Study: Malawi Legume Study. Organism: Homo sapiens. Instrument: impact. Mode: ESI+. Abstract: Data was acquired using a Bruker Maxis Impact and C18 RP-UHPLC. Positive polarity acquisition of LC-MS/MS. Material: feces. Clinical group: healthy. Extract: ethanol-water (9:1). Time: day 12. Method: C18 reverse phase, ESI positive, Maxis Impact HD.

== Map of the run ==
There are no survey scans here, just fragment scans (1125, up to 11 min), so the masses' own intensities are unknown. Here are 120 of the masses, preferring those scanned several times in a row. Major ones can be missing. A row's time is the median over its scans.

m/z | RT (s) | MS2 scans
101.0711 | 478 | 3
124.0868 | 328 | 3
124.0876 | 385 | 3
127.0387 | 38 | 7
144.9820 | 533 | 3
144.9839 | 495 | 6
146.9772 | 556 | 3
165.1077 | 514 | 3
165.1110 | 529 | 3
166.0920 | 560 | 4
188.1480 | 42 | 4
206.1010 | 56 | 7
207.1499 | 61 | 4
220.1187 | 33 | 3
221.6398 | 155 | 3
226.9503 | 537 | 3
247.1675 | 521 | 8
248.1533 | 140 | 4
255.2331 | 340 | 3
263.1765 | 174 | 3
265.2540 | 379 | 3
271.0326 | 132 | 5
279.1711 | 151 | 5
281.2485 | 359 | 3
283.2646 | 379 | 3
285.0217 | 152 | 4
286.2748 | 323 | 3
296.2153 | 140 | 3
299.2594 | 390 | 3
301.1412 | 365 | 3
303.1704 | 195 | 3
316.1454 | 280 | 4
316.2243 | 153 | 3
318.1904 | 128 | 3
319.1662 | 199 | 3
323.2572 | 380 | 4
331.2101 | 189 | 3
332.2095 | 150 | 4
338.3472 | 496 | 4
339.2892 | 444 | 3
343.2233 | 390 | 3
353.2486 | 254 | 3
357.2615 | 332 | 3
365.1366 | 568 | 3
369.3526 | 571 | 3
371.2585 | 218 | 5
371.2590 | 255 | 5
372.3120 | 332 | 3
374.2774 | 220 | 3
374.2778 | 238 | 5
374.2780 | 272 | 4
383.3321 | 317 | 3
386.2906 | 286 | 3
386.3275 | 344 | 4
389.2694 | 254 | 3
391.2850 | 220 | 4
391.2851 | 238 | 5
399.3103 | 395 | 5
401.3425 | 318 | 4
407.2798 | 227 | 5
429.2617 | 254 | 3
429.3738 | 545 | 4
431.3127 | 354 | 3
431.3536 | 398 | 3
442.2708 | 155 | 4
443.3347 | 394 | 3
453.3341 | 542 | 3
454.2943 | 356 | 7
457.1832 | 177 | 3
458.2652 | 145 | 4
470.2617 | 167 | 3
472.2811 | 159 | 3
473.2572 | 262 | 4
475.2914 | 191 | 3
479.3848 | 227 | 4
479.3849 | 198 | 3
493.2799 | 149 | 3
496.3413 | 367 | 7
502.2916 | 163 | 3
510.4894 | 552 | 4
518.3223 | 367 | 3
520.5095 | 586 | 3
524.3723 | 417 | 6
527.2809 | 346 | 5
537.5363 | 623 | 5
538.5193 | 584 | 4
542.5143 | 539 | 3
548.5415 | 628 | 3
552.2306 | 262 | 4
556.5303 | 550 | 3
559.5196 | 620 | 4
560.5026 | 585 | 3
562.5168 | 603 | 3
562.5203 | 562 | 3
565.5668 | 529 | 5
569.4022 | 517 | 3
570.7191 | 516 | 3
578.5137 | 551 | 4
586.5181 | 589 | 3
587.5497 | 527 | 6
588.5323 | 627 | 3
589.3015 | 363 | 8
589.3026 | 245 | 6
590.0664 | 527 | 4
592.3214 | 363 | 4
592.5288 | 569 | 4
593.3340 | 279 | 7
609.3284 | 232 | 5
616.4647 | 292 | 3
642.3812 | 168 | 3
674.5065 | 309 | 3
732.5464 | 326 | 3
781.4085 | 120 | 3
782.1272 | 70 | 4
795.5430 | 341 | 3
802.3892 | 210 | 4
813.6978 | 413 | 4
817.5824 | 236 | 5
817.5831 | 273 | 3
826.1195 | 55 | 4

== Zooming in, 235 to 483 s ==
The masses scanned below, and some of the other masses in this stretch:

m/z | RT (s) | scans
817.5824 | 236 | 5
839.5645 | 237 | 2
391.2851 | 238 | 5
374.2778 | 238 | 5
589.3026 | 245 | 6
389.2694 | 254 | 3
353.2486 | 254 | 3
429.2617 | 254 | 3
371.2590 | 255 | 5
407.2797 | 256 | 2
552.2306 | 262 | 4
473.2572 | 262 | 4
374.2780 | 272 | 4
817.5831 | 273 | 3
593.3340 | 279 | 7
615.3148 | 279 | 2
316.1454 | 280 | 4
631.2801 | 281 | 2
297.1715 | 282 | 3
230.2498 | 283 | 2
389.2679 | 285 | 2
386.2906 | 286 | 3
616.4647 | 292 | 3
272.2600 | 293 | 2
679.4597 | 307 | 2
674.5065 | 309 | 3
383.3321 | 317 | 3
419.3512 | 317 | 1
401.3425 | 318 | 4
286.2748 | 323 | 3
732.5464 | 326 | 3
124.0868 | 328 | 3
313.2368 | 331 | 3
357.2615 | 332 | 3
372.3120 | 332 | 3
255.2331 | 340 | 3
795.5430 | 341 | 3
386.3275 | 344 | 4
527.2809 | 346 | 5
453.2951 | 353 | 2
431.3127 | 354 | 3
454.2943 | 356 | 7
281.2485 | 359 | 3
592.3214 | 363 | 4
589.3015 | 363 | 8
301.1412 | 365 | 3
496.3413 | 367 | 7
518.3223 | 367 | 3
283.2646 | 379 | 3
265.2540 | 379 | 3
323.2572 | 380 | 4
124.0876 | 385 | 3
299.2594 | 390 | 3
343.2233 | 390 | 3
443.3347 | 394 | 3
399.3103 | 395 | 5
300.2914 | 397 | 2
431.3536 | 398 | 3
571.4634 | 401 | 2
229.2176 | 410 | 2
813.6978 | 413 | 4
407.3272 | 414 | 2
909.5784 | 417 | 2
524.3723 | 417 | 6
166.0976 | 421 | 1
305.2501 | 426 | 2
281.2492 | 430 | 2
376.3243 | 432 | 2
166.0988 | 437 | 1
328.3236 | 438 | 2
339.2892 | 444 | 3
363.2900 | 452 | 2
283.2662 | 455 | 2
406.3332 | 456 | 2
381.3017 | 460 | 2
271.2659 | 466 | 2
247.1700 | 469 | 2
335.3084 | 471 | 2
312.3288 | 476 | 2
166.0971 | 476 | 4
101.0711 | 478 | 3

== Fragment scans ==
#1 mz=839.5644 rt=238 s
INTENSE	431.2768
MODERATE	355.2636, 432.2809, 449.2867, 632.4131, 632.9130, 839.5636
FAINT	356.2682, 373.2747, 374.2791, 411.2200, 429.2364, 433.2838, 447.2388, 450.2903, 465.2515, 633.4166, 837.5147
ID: Ion formula C48H80NaO10+; adduct and structure open. A better scan would help confirm this.

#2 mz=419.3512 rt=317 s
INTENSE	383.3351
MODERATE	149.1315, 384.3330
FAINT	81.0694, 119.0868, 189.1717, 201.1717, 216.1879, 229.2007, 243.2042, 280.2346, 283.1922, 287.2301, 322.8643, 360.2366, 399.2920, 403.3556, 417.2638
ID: Peaks explained: 149.1315 C11H17+, 119.0868 C9H11+, 81.0694 C6H9+. Tentative composition C27H47O3+.

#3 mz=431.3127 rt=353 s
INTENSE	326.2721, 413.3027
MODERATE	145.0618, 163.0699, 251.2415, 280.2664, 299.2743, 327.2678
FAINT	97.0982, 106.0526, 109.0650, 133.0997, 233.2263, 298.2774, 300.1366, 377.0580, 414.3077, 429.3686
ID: Losses from the precursor: H2O to 413.3027. Peaks explained: 413.3027 C22H41N2O5+, 327.2678 C18H35N2O3+, 326.2721 C19H36NO3+, 163.0699 C5H11N2O4+. Tentative composition C22H43N2O6+.

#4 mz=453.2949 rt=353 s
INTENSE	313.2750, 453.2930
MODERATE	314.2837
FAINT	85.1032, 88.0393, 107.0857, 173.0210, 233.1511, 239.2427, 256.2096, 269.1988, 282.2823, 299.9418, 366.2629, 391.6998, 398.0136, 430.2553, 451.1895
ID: Tentative composition C22H42N2NaO6+. This ion alone may not settle the call.

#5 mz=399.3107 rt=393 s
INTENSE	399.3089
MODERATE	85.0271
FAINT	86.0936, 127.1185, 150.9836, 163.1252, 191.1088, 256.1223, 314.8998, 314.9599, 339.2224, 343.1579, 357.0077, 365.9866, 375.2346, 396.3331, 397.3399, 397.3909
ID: Ion formula C21H44NaO5+; adduct and structure open. This ion alone may not settle the call.

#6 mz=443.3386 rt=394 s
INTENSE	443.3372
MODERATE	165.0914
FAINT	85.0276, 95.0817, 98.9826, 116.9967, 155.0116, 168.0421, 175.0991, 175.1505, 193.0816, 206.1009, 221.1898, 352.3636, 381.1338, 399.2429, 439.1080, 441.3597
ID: Tentative composition C23H48NaO6+. This ion alone may not settle the call.

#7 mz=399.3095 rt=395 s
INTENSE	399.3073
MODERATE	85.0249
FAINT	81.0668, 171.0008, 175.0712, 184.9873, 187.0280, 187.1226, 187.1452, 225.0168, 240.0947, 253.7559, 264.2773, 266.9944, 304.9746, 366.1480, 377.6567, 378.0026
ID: Ion formula C21H44NaO5+; adduct and structure open. This ion alone may not settle the call.

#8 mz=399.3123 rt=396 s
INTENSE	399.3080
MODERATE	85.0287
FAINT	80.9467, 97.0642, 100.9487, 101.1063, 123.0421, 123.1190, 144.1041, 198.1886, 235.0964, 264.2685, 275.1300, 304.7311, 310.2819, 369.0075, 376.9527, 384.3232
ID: Tentative composition C21H44NaO5+. This ion alone may not settle the call.

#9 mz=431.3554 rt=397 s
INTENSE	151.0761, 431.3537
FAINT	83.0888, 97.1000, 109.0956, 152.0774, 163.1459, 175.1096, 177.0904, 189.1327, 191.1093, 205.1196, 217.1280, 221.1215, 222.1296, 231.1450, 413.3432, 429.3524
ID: Tentative composition C28H47O3+. A better scan would help confirm this.

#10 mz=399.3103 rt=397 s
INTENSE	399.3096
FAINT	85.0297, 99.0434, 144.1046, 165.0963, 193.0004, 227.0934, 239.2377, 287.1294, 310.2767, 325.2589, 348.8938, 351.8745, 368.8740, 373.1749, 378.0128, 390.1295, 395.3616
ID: Ion formula C21H44NaO5+; adduct and structure open. This ion alone may not settle the call.

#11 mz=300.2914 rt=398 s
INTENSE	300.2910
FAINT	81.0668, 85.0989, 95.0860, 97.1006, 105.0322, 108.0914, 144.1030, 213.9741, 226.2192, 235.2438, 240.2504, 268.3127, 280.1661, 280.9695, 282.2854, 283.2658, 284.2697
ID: Losses from the precursor: NH3 to 283.2658. Fragments: 283.2658 C18H35O2+, 95.0860 C7H11+. Ion C18H38NO2+, likely [M+H]+ of C18H37NO2; structure open.

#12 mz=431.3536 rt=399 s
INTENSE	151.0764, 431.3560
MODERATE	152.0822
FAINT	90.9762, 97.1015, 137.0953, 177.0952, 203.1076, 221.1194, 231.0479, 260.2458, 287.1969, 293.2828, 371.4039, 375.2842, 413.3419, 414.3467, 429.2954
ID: Losses from the precursor: H2O to 413.3419. Fragment formulas: 413.3419 C28H45O2+, 221.1194 C13H17O3+, 203.1076 C13H15O2+, 151.0764 C9H11O2+. Tentative composition C28H47O3+.

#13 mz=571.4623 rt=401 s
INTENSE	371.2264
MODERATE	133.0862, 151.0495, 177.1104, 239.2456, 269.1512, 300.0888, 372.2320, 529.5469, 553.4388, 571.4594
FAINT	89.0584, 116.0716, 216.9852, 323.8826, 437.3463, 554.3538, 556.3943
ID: Low-mass fragments fit 116.0716 C5H10NO2+, 89.0584 C4H9O2+.

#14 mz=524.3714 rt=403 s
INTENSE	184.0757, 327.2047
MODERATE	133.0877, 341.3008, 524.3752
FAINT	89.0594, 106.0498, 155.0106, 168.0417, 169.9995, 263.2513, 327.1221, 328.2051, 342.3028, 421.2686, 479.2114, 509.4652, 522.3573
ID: Fragment formulas: 421.2686 C21H42O6P+, 184.0757 C12H10NO+, 155.0106 C3H8O5P+, 106.0498 C3H8NO3+. Tentative composition C26H55NO7P+. Class: Glycerophospholipids.

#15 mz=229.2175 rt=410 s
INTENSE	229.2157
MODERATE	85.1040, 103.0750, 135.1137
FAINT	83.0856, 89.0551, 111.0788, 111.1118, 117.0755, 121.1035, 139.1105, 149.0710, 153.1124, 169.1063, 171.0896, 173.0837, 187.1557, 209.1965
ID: Ion C14H29O2+, likely [M+H]+ of C14H28O2; structure open.

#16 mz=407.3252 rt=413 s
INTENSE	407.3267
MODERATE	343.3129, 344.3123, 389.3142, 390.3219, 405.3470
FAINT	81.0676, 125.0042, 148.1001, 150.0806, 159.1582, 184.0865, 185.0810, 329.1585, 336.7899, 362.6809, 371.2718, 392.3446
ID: Losses from the precursor: H2O to 389.3142.

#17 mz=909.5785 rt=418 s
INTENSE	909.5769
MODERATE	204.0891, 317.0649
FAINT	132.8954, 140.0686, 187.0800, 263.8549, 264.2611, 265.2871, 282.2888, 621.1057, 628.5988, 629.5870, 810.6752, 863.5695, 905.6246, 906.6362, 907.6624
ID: Losses from the precursor: CH2O2 to 863.5695.

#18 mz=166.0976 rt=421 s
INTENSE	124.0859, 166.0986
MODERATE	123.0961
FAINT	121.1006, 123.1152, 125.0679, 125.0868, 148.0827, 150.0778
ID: Losses from the precursor: C2H2O to 124.0859. Ion C8H12N3O+, likely [M+H]+ of C8H11N3O; structure open. A better scan would help confirm this.
Chance of each structure for C8H11N3O [M+H]+:
0.07 N-(2,5-dimethylpyrimidin-4-yl)acetamide, CC(=O)Nc1nc(C)ncc1C (in silico)
0.03 CC(=O)Nc1cnc(C)nc1C (in silico)
0.03 CC(=O)Nc1nc(C)cnc1C (in silico)
0.87 other

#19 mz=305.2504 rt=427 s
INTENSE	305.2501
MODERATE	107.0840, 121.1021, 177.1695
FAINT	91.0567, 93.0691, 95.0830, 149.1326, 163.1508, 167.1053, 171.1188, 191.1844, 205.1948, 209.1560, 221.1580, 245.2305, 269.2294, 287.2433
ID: Losses from the precursor: 2 H2O to 269.2294, C2H4O2 to 245.2305. Assigned product ions: 205.1948 C15H25+, 167.1053 C10H15O2+, 149.1326 C11H17+, 121.1021 C9H13+, 107.0840 C8H11+, 93.0691 C7H9+. Ion formula C20H33O2+; adduct and structure open.

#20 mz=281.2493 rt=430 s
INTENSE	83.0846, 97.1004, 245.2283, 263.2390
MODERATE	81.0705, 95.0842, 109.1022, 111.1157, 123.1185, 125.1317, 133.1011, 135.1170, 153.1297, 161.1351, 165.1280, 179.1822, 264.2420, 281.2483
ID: Losses from the precursor: H2O to 263.2390, 2 H2O to 245.2283. Peaks explained: 263.2390 C18H31O+, 97.1004 C7H13+. A weak lead: FA 18:2, C18H32O2, [M+H]+.

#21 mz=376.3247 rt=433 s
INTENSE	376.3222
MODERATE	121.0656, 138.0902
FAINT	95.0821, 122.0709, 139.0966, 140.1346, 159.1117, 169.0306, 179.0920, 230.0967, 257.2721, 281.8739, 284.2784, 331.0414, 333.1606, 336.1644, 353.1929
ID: Fragments: 138.0902 C8H12NO+, 121.0656 C8H9O+. Ion C24H42NO2+, likely [M+H]+ of C24H41NO2; structure open.

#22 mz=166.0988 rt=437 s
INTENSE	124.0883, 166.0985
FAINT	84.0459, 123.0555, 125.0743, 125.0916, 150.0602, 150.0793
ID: Losses from the precursor: C2H2O to 124.0883. Fragment formulas: 123.0555 C6H7N2O+, 84.0459 C4H6NO+. Ion C8H12N3O+, likely [M+H]+ of C8H11N3O; structure open.

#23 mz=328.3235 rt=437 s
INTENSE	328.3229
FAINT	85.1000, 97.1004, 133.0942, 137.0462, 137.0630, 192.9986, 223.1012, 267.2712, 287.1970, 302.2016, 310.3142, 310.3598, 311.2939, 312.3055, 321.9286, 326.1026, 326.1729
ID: Losses from the precursor: H2O to 310.3142. Assigned product ions: 311.2939 C20H39O2+, 97.1004 C7H13+, 85.1000 C6H13+. Tentatively NAE 18:0, CCCCCCCCCCCCCCCCCC(=O)NCCO or a related isomer (C20H41NO2, [M+H]+).

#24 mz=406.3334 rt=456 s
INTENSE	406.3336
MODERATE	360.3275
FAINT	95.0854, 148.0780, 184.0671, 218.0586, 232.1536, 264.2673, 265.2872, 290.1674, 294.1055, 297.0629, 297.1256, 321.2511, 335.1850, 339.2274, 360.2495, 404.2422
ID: Losses from the precursor: CH2O2 to 360.3275. Ion formula C25H44NO3+; adduct and structure open. A better scan would help confirm this.

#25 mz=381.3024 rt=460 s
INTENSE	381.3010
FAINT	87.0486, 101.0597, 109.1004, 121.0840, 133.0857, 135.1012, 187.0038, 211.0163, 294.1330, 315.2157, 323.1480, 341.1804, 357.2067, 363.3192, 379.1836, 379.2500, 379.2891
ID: Tentative composition C23H41O4+. A better scan would help confirm this.

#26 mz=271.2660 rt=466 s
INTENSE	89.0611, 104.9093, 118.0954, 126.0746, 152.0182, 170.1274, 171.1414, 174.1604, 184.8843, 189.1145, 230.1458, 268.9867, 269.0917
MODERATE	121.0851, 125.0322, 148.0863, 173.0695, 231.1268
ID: Tentative composition C17H35O2+. A better scan would help confirm this.

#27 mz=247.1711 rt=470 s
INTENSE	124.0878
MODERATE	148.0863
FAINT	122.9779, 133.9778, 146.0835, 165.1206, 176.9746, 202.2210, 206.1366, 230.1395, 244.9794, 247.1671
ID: Tentative composition C16H23O2+. A better scan would help confirm this.

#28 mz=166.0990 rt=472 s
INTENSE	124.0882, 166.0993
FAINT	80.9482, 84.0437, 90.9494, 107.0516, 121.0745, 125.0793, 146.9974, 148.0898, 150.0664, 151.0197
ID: Losses from the precursor: C2H2O to 124.0882. Ion C8H12N3O+, likely [M+H]+ of C8H11N3O; structure open.

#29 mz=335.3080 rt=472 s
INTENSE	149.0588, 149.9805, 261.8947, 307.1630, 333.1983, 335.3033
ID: Tentative composition C21H39N2O+. A better scan would help confirm this.

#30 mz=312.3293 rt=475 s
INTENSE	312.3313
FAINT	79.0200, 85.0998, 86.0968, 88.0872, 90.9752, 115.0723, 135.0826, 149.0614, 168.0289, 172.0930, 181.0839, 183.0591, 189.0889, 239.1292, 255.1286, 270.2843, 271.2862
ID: Low-mass fragments fit 88.0872 C3H10N3+, 86.0968 C5H12N+, 85.0998 C6H13+.

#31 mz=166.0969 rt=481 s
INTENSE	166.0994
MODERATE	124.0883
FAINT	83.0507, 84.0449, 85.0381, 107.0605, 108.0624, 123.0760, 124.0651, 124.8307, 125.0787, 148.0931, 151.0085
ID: Fragment formulas: 107.0605 C6H7N2+, 84.0449 C4H6NO+, 83.0507 C5H7O+. Ion C8H12N3O+, likely [M+H]+ of C8H11N3O; structure open.

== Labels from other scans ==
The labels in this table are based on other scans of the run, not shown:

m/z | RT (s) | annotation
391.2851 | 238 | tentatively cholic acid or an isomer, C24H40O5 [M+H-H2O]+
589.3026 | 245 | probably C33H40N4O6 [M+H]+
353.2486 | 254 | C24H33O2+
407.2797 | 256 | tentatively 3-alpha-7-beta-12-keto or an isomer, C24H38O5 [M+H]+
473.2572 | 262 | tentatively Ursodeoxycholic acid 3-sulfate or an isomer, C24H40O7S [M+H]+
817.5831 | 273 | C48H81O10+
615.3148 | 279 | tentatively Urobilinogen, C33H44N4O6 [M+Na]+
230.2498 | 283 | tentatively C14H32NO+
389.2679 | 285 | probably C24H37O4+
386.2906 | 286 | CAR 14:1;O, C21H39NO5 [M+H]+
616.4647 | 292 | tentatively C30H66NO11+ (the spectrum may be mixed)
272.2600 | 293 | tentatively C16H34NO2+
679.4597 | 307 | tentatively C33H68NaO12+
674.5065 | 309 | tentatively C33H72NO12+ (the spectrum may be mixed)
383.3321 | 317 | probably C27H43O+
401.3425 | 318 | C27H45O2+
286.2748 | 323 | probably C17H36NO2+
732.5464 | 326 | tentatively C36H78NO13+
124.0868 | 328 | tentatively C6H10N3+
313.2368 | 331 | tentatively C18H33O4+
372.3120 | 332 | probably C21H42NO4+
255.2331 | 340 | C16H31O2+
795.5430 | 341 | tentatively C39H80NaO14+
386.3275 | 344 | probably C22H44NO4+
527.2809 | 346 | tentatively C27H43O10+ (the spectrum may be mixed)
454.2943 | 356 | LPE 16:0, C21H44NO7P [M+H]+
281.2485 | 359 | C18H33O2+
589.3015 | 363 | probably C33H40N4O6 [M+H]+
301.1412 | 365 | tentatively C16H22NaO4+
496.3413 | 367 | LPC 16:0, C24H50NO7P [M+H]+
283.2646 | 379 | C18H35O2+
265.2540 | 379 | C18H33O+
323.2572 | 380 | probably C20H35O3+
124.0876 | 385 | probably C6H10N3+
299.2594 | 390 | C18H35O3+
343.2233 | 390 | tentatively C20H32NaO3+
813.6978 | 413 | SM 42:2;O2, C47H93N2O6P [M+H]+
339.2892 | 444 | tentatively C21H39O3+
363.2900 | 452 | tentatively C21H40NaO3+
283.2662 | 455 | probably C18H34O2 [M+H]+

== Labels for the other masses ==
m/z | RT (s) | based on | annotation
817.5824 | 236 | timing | probably [2M+H]+ of the molecule that gives 391.2851 (tentatively cholic acid or an isomer)
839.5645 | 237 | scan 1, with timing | probably [2M+Na]+ of the molecule that gives 391.2851 (tentatively cholic acid or an isomer)
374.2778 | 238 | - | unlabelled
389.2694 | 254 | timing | probably [M+H-H2O]+ of the molecule that gives 407.2797 (tentatively 3-alpha-7-beta-12-keto or an isomer)
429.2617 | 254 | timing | probably [M+Na]+ of the molecule that gives 407.2797 (tentatively 3-alpha-7-beta-12-keto or an isomer)
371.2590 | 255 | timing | probably [M+H-2H2O]+ of the molecule that gives 407.2797 (tentatively 3-alpha-7-beta-12-keto or an isomer)
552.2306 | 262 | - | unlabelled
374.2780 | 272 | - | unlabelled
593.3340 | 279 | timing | probably [M+H]+ of the molecule that gives 615.3148 (tentatively Urobilinogen)
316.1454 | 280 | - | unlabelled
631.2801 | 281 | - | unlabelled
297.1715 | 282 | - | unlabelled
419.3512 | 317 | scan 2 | tentatively C27H47O3+
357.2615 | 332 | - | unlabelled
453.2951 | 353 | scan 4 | tentatively C22H42N2NaO6+
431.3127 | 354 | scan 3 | tentatively C22H43N2O6+
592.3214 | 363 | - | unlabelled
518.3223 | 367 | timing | probably [M+Na]+ of the molecule that gives 496.3413 (LPC 16:0)
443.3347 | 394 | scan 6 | tentatively C23H48NaO6+
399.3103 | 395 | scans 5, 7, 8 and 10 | probably C21H44NaO5+
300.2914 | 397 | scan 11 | probably C18H37NO2 [M+H]+
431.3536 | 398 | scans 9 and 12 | tentatively C28H47O3+
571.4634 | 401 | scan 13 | unlabelled
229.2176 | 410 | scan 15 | probably C14H28O2 [M+H]+
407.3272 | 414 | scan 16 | unlabelled
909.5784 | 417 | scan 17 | unlabelled
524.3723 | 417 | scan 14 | tentatively C26H55NO7P+
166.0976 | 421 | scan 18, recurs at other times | probably C8H11N3O [M+H]+ (perhaps background, or a peak's tail)
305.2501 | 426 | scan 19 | probably C20H33O2+
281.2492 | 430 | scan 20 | tentatively FA 18:2, C18H32O2 [M+H]+
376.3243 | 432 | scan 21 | probably C24H41NO2 [M+H]+
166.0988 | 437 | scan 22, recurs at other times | probably C8H11N3O [M+H]+ (perhaps background, or a peak's tail)
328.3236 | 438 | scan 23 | tentatively NAE 18:0 or an isomer, C20H41NO2 [M+H]+
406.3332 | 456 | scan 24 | probably C25H44NO3+
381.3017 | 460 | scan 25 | tentatively C23H41O4+
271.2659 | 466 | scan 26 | tentatively C17H35O2+
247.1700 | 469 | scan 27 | tentatively C16H23O2+
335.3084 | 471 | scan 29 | tentatively C21H39N2O+
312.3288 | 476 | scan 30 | unlabelled
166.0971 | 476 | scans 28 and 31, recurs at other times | probably C8H11N3O [M+H]+ (perhaps background, or a peak's tail)
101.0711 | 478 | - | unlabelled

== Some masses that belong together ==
- At 238 s, 3 masses probably come from one molecule, tentatively cholic acid or an isomer (C24H40O5): 391.2851 [M+H-H2O]+, 817.5824 [2M+H]+ and 839.5645 [2M+Na]+.
- At 256 s, 4 masses probably come from one molecule, tentatively 3-alpha-7-beta-12-keto or an isomer (C24H38O5): 407.2797 [M+H]+, 429.2617 [M+Na]+, 389.2694 [M+H-H2O]+ and 371.2590 [M+H-2H2O]+.
- At 279 s, 2 masses probably come from one molecule, tentatively Urobilinogen (C33H44N4O6): 615.3148 [M+Na]+ and 593.3340 [M+H]+.
- At 367 s, 2 masses probably come from one molecule, LPC 16:0 (C24H50NO7P): 496.3413 [M+H]+ and 518.3223 [M+Na]+.